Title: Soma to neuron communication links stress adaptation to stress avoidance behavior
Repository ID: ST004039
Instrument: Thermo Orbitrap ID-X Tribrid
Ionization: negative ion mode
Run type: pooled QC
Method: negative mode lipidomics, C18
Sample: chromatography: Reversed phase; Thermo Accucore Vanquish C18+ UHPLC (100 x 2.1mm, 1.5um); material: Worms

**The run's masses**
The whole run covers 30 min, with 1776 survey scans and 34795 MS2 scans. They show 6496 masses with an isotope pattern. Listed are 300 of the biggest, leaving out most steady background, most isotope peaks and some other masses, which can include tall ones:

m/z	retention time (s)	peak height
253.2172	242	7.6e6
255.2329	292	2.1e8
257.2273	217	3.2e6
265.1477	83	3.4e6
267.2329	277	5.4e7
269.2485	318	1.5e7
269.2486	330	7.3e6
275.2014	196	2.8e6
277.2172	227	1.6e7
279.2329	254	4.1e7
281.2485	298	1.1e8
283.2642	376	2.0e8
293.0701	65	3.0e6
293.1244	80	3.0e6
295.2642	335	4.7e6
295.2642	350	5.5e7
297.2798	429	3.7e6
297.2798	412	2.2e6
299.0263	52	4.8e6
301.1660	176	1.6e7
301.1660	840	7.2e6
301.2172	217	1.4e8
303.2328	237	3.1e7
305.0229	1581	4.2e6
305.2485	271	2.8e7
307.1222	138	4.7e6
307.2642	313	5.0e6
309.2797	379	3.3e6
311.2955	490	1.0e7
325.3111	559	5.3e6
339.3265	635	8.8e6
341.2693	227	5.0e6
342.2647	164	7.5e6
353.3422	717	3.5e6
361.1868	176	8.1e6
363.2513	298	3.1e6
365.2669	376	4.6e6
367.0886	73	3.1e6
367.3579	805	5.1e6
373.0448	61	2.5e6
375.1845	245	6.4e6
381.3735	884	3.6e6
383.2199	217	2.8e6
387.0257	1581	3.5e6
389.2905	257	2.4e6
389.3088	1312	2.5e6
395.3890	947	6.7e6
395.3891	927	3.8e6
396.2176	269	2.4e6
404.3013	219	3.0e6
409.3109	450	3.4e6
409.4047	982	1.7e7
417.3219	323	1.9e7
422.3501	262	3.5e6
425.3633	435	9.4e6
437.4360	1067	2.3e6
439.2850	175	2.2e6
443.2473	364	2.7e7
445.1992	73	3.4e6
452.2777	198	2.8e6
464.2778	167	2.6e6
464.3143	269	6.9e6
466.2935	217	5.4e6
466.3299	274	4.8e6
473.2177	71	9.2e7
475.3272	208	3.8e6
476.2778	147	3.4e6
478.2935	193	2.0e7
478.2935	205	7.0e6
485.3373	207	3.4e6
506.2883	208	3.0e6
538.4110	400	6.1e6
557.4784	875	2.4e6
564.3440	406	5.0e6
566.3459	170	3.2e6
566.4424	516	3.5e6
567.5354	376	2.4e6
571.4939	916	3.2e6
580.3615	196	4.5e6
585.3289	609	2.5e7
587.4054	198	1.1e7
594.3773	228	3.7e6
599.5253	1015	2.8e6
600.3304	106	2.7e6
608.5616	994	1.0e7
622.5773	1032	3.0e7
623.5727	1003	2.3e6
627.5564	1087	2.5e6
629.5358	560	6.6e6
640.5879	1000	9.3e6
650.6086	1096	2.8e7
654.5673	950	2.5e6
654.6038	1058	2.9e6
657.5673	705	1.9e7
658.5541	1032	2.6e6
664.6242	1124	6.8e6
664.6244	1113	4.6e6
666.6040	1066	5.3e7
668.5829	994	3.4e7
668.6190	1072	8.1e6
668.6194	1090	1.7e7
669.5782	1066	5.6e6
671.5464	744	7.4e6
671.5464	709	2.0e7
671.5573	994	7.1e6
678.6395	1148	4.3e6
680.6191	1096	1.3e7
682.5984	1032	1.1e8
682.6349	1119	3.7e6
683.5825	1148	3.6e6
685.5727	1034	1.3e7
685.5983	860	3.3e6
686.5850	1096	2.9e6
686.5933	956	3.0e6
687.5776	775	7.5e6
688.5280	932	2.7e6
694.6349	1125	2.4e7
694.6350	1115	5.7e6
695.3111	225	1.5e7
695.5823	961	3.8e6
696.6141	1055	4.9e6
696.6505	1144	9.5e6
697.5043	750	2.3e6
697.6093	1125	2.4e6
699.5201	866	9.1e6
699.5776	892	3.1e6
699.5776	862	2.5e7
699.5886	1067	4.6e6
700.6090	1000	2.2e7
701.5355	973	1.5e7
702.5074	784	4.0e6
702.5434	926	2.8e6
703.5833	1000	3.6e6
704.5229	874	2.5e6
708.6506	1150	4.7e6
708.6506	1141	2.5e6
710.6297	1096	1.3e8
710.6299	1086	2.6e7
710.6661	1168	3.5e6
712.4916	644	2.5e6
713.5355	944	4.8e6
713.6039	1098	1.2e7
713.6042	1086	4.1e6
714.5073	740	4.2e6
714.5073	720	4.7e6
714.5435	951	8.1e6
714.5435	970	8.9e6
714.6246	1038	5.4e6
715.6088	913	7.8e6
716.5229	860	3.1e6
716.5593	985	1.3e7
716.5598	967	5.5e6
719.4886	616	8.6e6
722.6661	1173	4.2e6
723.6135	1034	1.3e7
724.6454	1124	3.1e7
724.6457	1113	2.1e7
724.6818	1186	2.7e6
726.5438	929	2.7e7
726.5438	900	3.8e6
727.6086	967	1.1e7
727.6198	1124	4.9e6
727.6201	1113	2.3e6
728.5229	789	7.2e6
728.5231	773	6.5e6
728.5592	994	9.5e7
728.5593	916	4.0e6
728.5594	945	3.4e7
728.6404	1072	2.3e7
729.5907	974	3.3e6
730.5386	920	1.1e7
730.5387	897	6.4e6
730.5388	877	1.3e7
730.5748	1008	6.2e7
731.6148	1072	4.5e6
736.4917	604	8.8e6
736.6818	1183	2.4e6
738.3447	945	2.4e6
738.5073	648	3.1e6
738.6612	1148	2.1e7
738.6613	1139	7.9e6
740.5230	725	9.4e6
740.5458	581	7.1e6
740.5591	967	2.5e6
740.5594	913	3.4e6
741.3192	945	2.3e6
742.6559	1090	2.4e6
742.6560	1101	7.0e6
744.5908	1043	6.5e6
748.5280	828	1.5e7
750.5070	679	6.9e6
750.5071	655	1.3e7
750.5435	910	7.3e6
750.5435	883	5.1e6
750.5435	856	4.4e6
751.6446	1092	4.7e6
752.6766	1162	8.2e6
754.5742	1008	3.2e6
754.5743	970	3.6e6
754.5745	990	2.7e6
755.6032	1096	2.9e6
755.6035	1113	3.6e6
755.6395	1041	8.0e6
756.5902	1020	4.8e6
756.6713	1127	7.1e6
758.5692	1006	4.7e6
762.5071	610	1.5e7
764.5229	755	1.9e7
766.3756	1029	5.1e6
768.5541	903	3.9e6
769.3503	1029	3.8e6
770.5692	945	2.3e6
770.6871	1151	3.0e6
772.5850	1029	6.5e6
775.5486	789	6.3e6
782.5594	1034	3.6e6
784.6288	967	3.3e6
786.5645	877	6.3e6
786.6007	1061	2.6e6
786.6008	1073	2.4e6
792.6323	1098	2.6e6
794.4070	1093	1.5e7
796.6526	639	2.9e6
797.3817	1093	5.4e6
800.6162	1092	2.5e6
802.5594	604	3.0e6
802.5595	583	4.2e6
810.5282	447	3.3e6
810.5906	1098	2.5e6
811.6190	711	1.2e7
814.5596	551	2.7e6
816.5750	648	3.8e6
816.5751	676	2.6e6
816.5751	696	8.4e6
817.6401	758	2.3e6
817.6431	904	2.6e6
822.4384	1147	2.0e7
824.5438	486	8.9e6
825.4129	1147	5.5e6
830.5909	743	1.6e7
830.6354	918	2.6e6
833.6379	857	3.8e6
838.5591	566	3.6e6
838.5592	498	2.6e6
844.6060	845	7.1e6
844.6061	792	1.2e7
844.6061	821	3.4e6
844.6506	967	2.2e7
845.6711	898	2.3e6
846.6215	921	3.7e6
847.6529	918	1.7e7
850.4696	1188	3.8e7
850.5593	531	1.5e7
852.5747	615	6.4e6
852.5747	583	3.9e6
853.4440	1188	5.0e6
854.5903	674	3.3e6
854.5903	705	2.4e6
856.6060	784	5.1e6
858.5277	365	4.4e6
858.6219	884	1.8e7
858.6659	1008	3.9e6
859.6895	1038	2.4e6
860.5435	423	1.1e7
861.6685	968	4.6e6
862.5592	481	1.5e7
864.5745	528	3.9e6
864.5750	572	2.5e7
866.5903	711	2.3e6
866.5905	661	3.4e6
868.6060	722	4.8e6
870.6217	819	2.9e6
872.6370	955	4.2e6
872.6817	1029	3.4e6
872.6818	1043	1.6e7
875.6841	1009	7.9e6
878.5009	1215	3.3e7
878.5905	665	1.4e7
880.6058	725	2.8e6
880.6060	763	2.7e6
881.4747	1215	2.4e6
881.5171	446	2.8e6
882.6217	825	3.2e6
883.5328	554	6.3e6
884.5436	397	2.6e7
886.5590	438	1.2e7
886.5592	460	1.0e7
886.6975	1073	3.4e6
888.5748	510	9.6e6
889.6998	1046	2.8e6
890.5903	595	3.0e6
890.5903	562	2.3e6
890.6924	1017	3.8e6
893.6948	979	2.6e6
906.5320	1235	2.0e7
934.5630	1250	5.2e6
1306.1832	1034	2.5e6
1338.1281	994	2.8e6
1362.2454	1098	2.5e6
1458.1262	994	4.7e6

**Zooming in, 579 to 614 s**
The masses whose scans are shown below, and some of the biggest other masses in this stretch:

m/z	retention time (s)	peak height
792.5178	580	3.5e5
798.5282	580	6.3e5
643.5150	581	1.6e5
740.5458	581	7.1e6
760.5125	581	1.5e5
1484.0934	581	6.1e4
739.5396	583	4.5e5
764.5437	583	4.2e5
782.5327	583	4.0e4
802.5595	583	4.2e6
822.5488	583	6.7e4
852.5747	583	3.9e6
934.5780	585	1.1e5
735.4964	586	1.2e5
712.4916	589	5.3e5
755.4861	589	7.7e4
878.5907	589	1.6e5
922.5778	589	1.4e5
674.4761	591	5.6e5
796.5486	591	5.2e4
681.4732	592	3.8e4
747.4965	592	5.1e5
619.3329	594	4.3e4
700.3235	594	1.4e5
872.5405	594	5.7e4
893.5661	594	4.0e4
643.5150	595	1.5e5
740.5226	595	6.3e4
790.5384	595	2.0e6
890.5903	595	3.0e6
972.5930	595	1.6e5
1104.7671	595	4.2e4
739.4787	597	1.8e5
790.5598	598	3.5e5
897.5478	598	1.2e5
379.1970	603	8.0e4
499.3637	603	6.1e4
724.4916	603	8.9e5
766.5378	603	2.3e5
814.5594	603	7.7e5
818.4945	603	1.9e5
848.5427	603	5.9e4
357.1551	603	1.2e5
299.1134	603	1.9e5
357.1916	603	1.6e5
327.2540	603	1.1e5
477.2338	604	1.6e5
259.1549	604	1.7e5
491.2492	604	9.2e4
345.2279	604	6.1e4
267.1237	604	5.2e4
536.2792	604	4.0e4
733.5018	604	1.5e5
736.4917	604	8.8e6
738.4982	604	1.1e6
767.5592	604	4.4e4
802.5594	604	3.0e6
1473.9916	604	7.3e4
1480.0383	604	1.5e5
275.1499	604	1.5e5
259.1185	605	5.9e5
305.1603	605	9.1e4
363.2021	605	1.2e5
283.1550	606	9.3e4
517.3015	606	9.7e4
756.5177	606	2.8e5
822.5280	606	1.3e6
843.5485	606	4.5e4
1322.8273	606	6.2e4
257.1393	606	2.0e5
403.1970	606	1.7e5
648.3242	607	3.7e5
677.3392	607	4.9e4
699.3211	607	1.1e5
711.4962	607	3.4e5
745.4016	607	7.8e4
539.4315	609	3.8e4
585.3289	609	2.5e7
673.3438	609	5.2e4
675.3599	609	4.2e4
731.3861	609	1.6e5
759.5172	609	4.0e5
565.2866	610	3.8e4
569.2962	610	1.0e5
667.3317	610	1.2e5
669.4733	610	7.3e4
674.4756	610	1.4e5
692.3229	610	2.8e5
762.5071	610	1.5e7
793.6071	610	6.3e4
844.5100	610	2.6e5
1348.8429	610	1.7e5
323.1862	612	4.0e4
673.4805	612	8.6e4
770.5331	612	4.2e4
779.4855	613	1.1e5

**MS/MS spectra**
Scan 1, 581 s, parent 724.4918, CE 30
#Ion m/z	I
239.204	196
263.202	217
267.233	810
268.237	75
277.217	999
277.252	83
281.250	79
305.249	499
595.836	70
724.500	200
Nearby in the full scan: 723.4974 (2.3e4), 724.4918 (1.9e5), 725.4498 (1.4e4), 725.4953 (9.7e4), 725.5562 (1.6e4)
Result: Level 3: PE 17:1_18:3 | C40H72NO8P | [M-H]-. Chain lengths come from the fragments; sn-positions and double-bond positions are open.
Peak assignments:
263.202: C17H27O2-
267.233: C17H31O2-
277.217: C18H29O2-
305.249: C20H33O2-
724.500: C40H71NO8P- precursor

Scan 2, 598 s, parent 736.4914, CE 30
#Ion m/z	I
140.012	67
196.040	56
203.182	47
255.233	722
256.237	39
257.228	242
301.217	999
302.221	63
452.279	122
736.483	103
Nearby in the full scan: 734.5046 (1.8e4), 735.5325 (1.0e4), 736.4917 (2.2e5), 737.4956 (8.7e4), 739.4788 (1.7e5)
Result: Level 3: PE 16:0_20:5 | C41H72NO8P | [M-H]-.
Peak assignments:
140.012: C2H7NO4P-
255.233: C16H31O2-
257.228: C19H29-
301.217: C20H29O2-
452.279: C21H43NO7P-

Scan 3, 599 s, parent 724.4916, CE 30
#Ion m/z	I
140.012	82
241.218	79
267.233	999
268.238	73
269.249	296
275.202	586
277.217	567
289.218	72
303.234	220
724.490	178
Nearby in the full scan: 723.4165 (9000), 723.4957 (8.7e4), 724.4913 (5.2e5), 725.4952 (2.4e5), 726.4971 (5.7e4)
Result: Lipid: PE 35:4 (C40H72NO8P, [M-H]-).
Peak assignments:
140.012: C2H7NO4P-
241.218: C15H29O2-
267.233: C17H31O2-
269.249: C17H33O2-
275.202: C18H27O2-
277.217: C18H29O2-
303.234: C20H31O2-
724.490: C40H71NO8P- precursor

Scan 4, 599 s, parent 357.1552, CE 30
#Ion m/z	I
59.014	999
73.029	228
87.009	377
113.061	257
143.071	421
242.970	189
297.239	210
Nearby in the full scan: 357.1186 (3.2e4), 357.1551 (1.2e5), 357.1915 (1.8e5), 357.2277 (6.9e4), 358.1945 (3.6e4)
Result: The ion is C17H25O8-. Confidence 0.96.
Peak assignments:
59.014: C2H3O2-
73.029: C3H5O2-
87.009: C3H3O3-
113.061: C6H9O2-
143.071: C7H11O3-

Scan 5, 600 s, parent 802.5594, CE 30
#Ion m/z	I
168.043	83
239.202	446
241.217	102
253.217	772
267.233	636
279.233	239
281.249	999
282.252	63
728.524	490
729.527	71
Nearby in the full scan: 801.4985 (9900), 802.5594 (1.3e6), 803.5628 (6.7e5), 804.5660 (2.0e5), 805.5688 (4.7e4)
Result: [M+CH3COO]- of PC 33:2, C41H78NO8P (rule-based lipid annotation).
Peak assignments:
168.043: C4H11NO4P-
239.202: C15H27O2-
241.217: C15H29O2-
253.217: C16H29O2-
267.233: C17H31O2-
279.233: C18H31O2-
281.249: C18H33O2-
728.524: C40H75NO8P-

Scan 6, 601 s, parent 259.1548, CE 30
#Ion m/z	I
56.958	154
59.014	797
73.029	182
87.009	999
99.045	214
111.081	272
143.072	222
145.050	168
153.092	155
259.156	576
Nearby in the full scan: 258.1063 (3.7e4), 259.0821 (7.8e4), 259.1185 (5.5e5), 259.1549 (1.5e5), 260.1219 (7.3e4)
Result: The ion is C13H23O5-. Confidence 1.00.
Peak assignments:
59.014: C2H3O2-
73.029: C3H5O2-
87.009: C3H3O3-
99.045: C5H7O2-
111.081: C7H11O-
143.072: C7H11O3-
145.050: C6H9O4-
153.092: C9H13O2-
259.156: C13H23O5- precursor

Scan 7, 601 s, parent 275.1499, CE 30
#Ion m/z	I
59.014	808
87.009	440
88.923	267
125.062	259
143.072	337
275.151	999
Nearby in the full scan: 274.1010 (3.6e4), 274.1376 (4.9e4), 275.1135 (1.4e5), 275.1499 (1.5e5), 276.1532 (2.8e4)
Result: The ion is C13H23O6-. Confidence 0.91.
Peak assignments:
59.014: C2H3O2-
87.009: C3H3O3-
125.062: C7H9O2-
143.072: C7H11O3-
275.151: C13H23O6- precursor

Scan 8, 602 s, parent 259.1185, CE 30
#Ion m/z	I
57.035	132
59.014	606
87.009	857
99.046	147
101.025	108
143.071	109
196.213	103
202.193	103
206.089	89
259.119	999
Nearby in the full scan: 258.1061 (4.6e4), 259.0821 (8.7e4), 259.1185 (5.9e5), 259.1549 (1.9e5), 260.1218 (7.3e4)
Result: The ion is C12H19O6-. Confidence 1.00.
Peak assignments:
57.035: C3H5O-
59.014: C2H3O2-
87.009: C3H3O3-
99.046: C5H7O2-
101.025: C4H5O3-
143.071: C7H11O3-
259.119: C12H19O6- precursor

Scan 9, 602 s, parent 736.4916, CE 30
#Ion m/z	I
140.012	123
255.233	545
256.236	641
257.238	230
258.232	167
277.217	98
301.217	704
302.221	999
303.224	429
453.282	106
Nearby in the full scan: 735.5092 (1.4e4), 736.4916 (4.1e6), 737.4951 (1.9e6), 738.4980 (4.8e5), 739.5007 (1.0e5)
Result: The fragments point to phosphatidylethanolamine: PE 16:0_20:5, C41H72NO8P, [M-H]-.
Peak assignments:
140.012: C2H7NO4P-
255.233: C16H31O2-
277.217: C18H29O2-
301.217: C20H29O2-

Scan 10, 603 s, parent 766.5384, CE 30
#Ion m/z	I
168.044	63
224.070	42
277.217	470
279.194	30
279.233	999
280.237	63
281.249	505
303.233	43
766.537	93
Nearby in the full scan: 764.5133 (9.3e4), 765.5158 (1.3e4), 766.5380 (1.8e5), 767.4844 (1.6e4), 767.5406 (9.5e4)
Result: Likely formula C43H78NO8P ([M-H]-, ion C43H77NO8P-). Confidence 0.98.
Peak assignments:
168.044: C4H11NO4P-
224.070: C7H15NO5P-
277.217: C18H29O2-
279.233: C18H31O2-
281.249: C18H33O2-
303.233: C20H31O2-
766.537: C43H77NO8P- precursor

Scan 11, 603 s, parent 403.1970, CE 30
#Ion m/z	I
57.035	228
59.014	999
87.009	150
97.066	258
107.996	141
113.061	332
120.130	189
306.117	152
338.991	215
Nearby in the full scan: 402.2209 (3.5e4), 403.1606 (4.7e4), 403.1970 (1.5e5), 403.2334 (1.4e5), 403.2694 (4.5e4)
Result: The ion is C19H31O9-. Confidence 0.96.
Peak assignments:
57.035: C3H5O-
59.014: C2H3O2-
87.009: C3H3O3-
97.066: C6H9O-
113.061: C6H9O2-

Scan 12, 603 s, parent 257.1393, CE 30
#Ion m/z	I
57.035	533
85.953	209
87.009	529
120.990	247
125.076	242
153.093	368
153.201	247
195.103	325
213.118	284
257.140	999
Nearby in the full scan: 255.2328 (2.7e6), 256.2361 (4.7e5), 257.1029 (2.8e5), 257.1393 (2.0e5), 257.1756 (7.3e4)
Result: Tentative composition C13H21O5-. Confidence 0.80. The spectrum may be mixed.
Peak assignments:
57.035: C3H5O-
87.009: C3H3O3-
153.093: C9H13O2-
195.103: C11H15O3-
257.140: C13H21O5- precursor

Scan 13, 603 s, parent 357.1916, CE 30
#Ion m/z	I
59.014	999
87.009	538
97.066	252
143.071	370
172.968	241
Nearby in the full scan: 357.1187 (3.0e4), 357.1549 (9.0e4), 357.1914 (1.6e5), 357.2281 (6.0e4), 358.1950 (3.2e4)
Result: The ion is C18H29O7-. Confidence 0.99.
Peak assignments:
59.014: C2H3O2-
87.009: C3H3O3-
97.066: C6H9O-
143.071: C7H11O3-

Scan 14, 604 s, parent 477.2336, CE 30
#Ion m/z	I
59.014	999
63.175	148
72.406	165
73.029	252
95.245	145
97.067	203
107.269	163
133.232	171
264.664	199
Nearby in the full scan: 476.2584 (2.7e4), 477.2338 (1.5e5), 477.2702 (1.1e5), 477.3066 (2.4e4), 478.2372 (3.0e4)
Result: The ion is C22H37O11-. Confidence 0.96.
Peak assignments:
59.014: C2H3O2-
73.029: C3H5O2-
97.067: C6H9O-

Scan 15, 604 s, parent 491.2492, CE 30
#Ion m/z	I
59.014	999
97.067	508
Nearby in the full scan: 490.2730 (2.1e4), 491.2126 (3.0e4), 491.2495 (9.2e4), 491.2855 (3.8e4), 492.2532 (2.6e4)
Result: Tentative composition C23H39O11-. This ion alone may not settle the call. Confidence 0.80.
Peak assignments:
59.014: C2H3O2-
97.067: C6H9O-

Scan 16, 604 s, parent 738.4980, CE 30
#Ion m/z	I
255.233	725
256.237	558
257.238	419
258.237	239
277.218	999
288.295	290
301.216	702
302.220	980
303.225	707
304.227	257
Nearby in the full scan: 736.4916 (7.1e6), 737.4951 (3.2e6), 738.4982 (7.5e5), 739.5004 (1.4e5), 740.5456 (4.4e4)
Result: Tentatively the lipid PE 36:5 (C41H72NO8P, [M-H]-). The selected precursor is its M+2 isotope peak. Confidence 0.67.

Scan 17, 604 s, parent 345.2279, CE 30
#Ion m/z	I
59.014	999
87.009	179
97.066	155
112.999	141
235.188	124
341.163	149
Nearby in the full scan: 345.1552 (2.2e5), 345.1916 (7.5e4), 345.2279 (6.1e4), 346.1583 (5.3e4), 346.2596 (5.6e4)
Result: The ion is C18H33O6-. Confidence 0.98.
Peak assignments:
59.014: C2H3O2-
87.009: C3H3O3-
97.066: C6H9O-

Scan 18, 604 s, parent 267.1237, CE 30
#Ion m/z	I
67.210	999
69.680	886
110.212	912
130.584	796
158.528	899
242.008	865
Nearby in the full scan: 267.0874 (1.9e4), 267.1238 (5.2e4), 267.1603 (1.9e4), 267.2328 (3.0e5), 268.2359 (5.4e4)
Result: Tentative composition C14H19O5-. This ion alone may not settle the call. The spectrum may be mixed.

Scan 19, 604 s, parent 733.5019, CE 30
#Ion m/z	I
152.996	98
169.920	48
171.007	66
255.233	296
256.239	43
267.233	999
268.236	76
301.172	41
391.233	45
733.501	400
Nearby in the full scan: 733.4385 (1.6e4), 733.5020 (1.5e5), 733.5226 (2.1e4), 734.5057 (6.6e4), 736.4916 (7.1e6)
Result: Lipid: PG 16:0_17:1 (C39H75O10P, [M-H]-).
Peak assignments:
152.996: C3H6O5P-
171.007: C3H8O6P-
255.233: C16H31O2-
267.233: C17H31O2-
733.501: C39H74O10P- precursor

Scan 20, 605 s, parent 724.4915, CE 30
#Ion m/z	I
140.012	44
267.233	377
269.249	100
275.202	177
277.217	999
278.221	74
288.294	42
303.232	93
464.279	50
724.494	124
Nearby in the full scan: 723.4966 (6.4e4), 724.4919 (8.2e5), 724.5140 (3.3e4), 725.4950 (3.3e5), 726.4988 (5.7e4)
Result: Fragments are those of a phosphatidylethanolamine. Mass fits PE 17:1_18:3, C40H72NO8P, as [M-H]-.
Peak assignments:
140.012: C2H7NO4P-
267.233: C17H31O2-
269.249: C17H33O2-
275.202: C18H27O2-
277.217: C18H29O2-
303.232: C20H31O2-
464.279: C22H43NO7P-
724.494: C40H71NO8P- precursor

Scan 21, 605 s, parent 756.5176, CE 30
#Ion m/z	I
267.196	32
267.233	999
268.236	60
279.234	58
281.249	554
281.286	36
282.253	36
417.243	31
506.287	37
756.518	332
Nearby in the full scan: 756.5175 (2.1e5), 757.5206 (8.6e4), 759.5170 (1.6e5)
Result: Tentative composition C41H75NO9P-. This scan alone may not settle the call. Confidence 0.71.
Peak assignments:
267.233: C17H31O2-
279.234: C18H31O2-
281.249: C18H33O2-
756.518: C41H75NO9P- precursor

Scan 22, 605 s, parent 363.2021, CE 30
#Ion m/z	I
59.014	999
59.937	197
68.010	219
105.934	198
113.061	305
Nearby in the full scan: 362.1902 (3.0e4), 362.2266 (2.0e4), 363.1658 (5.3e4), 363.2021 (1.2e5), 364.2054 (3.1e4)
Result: The ion is C17H31O8-. Confidence 0.90.
Peak assignments:
59.014: C2H3O2-
113.061: C6H9O2-

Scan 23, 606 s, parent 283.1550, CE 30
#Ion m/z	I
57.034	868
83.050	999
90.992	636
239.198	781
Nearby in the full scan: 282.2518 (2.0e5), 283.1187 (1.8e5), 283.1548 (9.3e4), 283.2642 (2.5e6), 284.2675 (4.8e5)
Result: The ion is C15H23O5-. Confidence 0.93.
Peak assignments:
57.034: C3H5O-
83.050: C5H7O-

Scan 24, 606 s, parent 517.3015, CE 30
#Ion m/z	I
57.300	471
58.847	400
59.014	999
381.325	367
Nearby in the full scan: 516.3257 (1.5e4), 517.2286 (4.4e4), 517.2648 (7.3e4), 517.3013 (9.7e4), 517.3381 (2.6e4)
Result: Tentative composition C26H45O10-. This ion alone may not settle the call. The spectrum may be mixed.

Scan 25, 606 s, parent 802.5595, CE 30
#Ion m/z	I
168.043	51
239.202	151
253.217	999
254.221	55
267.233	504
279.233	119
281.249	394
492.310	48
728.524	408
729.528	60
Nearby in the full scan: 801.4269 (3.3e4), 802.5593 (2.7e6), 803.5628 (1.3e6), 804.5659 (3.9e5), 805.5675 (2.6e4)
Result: [M+CH3COO]- of PC 16:1_17:1, C41H78NO8P (rule-based lipid annotation).
Peak assignments:
168.043: C4H11NO4P-
239.202: C15H27O2-
253.217: C16H29O2-
267.233: C17H31O2-
279.233: C18H31O2-
281.249: C18H33O2-
492.310: C24H47NO7P-
728.524: C40H75NO8P-

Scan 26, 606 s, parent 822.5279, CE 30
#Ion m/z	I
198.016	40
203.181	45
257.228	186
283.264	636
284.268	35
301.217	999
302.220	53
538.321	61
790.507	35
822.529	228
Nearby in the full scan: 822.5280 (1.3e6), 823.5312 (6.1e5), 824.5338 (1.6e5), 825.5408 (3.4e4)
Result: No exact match. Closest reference: PE 38:5 ([M-H]- 764.5236), shifted by +58.0055 (+C2H2O2). Ion C45H77NO10P-, neutral C45H78NO10P.
Peak assignments:
198.016: C4H9NO6P-
203.181: C15H23-
257.228: C19H29-
283.264: C18H35O2-
301.217: C20H29O2-
822.529: C45H77NO10P- precursor

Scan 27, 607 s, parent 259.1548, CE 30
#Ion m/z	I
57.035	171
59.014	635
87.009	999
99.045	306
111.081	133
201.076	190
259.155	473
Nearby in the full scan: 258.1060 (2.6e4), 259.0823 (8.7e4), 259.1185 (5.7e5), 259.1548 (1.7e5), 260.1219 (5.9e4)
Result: The ion is C13H23O5-. Confidence 1.00.
Peak assignments:
57.035: C3H5O-
59.014: C2H3O2-
87.009: C3H3O3-
99.045: C5H7O2-
111.081: C7H11O-
201.076: C9H13O5-
259.155: C13H23O5- precursor

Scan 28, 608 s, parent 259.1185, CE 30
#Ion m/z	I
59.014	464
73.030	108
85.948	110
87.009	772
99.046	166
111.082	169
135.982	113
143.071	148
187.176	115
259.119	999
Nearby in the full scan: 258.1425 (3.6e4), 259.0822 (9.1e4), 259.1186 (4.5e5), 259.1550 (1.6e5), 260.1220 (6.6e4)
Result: The ion is C12H19O6-. Confidence 1.00.
Peak assignments:
59.014: C2H3O2-
73.030: C3H5O2-
87.009: C3H3O3-
99.046: C5H7O2-
111.082: C7H11O-
143.071: C7H11O3-
259.119: C12H19O6- precursor

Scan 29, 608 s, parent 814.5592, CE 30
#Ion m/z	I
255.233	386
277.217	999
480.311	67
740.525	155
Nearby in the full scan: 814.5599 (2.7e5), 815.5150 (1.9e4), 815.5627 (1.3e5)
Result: Level 3: PC 16:0_18:3 | C42H78NO8P | [M+CH3COO]-.
Peak assignments:
255.233: C16H31O2-
277.217: C18H29O2-
480.311: C23H47NO7P-
740.525: C41H75NO8P-

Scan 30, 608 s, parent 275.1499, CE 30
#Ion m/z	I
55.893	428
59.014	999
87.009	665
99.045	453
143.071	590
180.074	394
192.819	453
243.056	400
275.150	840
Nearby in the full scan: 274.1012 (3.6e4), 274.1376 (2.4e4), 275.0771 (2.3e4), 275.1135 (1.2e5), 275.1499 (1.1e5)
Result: The ion is C13H23O6-. Confidence 0.99.
Peak assignments:
59.014: C2H3O2-
87.009: C3H3O3-
99.045: C5H7O2-
143.071: C7H11O3-
275.150: C13H23O6- precursor

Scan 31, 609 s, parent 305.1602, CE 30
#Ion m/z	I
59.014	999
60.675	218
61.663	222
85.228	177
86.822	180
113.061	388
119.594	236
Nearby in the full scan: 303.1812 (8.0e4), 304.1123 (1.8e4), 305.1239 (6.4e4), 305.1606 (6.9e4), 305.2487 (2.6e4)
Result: Tentative composition C14H25O7-. Confidence 0.57. The spectrum may be mixed.
Peak assignments:
59.014: C2H3O2-
113.061: C6H9O2-

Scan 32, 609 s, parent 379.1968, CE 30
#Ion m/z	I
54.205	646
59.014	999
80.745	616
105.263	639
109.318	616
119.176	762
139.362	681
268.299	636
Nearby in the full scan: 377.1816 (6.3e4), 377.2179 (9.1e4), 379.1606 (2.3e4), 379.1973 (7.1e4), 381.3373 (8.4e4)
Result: The ion is C17H31O9-. This scan alone may not settle the call. Some main peaks are unassigned, so the spectrum may be mixed.

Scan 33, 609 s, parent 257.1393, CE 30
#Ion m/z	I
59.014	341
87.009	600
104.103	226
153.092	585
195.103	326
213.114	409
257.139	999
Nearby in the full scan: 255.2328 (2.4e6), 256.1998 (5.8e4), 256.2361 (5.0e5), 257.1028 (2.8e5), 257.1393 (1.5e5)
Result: The ion is C13H21O5-. Confidence 0.98.
Peak assignments:
59.014: C2H3O2-
87.009: C3H3O3-
153.092: C9H13O2-
195.103: C11H15O3-
213.114: C11H17O4-
257.139: C13H21O5- precursor

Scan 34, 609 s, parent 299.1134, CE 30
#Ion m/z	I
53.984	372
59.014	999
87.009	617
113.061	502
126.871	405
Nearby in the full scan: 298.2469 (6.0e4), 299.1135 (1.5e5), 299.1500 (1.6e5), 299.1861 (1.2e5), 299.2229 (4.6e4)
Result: The ion is C14H19O7-. Confidence 0.97.
Peak assignments:
59.014: C2H3O2-
87.009: C3H3O3-
113.061: C6H9O2-

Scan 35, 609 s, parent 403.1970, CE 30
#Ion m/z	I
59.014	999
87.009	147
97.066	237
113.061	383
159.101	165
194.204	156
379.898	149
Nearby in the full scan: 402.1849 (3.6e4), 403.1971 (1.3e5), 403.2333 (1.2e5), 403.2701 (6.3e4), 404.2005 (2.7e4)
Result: The ion is C19H31O9-. Confidence 0.99.
Peak assignments:
59.014: C2H3O2-
87.009: C3H3O3-
97.066: C6H9O-
113.061: C6H9O2-

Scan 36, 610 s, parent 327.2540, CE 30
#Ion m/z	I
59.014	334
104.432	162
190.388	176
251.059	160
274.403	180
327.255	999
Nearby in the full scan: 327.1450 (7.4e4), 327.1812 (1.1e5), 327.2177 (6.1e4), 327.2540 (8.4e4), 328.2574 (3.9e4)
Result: The ion is C19H35O4-. This scan alone may not settle the call. The spectrum may be mixed.

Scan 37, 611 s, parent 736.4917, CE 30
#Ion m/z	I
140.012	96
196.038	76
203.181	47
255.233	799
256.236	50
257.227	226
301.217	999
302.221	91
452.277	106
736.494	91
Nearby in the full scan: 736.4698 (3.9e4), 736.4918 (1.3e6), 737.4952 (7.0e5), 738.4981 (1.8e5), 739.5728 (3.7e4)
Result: [M-H]- of PE 16:0_20:5, C41H72NO8P (rule-based lipid annotation).
Peak assignments:
140.012: C2H7NO4P-
196.038: C5H11NO5P-
203.181: C15H23-
255.233: C16H31O2-
257.227: C19H29-
301.217: C20H29O2-
452.277: C21H43NO7P-
736.494: C41H71NO8P- precursor

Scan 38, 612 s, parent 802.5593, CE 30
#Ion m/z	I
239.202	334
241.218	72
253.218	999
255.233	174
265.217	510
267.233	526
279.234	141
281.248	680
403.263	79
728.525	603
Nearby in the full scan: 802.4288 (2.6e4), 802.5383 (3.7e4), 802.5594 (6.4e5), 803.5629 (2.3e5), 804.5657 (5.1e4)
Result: [M+CH3COO]- of PC 33:2, C41H78NO8P (rule-based lipid annotation).
Peak assignments:
239.202: C15H27O2-
241.218: C15H29O2-
253.218: C16H29O2-
255.233: C16H31O2-
265.217: C17H29O2-
267.233: C17H31O2-
281.248: C18H33O2-
403.263: C21H40O5P-
728.525: C40H75NO8P-

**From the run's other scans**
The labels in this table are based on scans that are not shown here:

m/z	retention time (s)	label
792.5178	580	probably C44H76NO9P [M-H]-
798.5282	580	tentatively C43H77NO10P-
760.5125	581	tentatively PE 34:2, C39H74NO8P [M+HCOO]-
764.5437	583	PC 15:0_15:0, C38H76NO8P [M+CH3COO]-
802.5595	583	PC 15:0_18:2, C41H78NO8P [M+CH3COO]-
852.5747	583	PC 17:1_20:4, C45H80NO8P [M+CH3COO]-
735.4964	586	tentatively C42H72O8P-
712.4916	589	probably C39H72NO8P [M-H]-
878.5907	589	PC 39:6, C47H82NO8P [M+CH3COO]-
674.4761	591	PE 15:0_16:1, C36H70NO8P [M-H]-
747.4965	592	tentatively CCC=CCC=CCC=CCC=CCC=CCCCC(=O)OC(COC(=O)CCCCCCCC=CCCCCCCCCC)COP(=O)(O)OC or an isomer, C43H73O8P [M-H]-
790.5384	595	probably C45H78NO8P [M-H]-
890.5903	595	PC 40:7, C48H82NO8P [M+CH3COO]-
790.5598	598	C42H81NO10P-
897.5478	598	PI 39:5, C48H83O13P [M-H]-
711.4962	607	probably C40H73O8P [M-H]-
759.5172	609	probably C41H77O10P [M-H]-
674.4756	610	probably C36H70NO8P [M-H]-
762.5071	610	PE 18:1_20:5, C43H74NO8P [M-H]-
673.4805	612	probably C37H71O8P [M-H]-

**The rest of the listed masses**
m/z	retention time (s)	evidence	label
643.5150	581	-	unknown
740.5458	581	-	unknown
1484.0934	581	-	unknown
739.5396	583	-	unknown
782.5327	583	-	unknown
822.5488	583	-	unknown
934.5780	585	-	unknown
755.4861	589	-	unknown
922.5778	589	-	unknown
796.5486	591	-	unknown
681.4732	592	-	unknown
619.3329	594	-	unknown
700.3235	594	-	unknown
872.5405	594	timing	probably [M-H+CH3COONa]- of the molecule that gives 790.5384 (C45H78NO8P)
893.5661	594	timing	probably [M+NO3]- of the molecule that gives 890.5903 (PC 40:7)
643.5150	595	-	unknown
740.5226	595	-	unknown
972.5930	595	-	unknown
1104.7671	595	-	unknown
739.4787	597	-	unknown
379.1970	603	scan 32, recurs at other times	probably C17H31O9- (the spectrum may be mixed) (perhaps background, or a peak's tail)
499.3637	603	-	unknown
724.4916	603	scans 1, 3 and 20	PE 17:1_18:3, C40H72NO8P [M-H]-
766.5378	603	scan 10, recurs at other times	probably C43H78NO8P [M-H]- (perhaps background, or a peak's tail)
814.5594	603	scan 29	PC 16:0_18:3, C42H78NO8P [M+CH3COO]-
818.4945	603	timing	probably [M-H+CH3COONa]- of the molecule that gives 736.4917 (PE 16:0_20:5)
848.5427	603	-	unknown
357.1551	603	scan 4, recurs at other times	C17H25O8- (perhaps background, or a peak's tail)
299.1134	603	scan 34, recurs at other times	C14H19O7- (perhaps background, or a peak's tail)
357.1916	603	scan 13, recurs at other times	C18H29O7- (perhaps background, or a peak's tail)
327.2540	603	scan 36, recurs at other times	probably C19H35O4- (the spectrum may be mixed) (perhaps background, or a peak's tail)
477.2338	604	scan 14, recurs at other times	C22H37O11- (perhaps background, or a peak's tail)
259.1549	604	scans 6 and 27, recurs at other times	C13H23O5- (perhaps background, or a peak's tail)
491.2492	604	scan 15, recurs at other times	tentatively C23H39O11- (perhaps background, or a peak's tail)
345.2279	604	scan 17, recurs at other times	C18H33O6- (perhaps background, or a peak's tail)
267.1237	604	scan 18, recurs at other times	tentatively C14H19O5- (the spectrum may be mixed) (perhaps background, or a peak's tail)
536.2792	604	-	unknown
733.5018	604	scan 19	PG 16:0_17:1 or its isomer BMP, C39H75O10P [M-H]-
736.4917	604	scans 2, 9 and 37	PE 16:0_20:5, C41H72NO8P [M-H]-
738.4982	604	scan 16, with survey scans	probably an isotope peak of 736.4917
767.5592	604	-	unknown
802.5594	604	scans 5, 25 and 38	PC 33:2, C41H78NO8P [M+CH3COO]-
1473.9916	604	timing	probably [2M-H]- of the molecule that gives 736.4917 (PE 16:0_20:5)
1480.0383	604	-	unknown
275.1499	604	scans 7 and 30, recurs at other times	C13H23O6- (perhaps background, or a peak's tail)
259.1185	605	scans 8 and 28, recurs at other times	C12H19O6- (perhaps background, or a peak's tail)
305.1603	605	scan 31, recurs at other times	tentatively C14H25O7- (the spectrum may be mixed) (perhaps background, or a peak's tail)
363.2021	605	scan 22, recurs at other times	C17H31O8- (perhaps background, or a peak's tail)
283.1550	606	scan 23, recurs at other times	C15H23O5- (perhaps background, or a peak's tail)
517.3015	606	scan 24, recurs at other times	tentatively C26H45O10- (the spectrum may be mixed) (perhaps background, or a peak's tail)
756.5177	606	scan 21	tentatively C41H75NO9P-
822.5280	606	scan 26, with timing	probably C45H78NO10P [M-H]-, though it may just be [M-H+HCOONa]- of the molecule that gives 814.5594 (PC 16:0_18:3)
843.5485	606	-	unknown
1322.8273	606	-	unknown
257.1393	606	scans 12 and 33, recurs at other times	tentatively C13H21O5- (the spectrum may be mixed) (perhaps background, or a peak's tail)
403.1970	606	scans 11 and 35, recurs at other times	C19H31O9- (perhaps background, or a peak's tail)
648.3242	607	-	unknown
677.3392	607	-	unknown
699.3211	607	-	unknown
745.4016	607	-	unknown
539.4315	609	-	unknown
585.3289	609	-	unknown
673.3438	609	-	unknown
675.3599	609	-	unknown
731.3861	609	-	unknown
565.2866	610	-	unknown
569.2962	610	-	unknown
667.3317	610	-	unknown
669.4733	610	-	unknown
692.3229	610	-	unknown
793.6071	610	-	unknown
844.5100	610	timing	probably [M-H+CH3COONa]- of the molecule that gives 762.5071 (PE 18:1_20:5)
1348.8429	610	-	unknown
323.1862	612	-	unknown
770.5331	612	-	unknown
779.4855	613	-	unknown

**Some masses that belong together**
- At 595 s, 2 masses probably come from one molecule, PC 40:7 (C48H82NO8P): 890.5903 [M+CH3COO]- and 893.5661 [M+NO3]-.
- At 595 s, 2 masses probably come from one molecule, C45H78NO8P: 790.5384 [M-H]- and 872.5405 [M-H+CH3COONa]-.
- At 604 s, 3 masses probably come from one molecule, PE 16:0_20:5 (C41H72NO8P): 736.4917 [M-H]-, 818.4945 [M-H+CH3COONa]- and 1473.9916 [2M-H]-.
- At 610 s, 2 masses probably come from one molecule, PE 18:1_20:5 (C43H74NO8P): 762.5071 [M-H]- and 844.5100 [M-H+CH3COONa]-.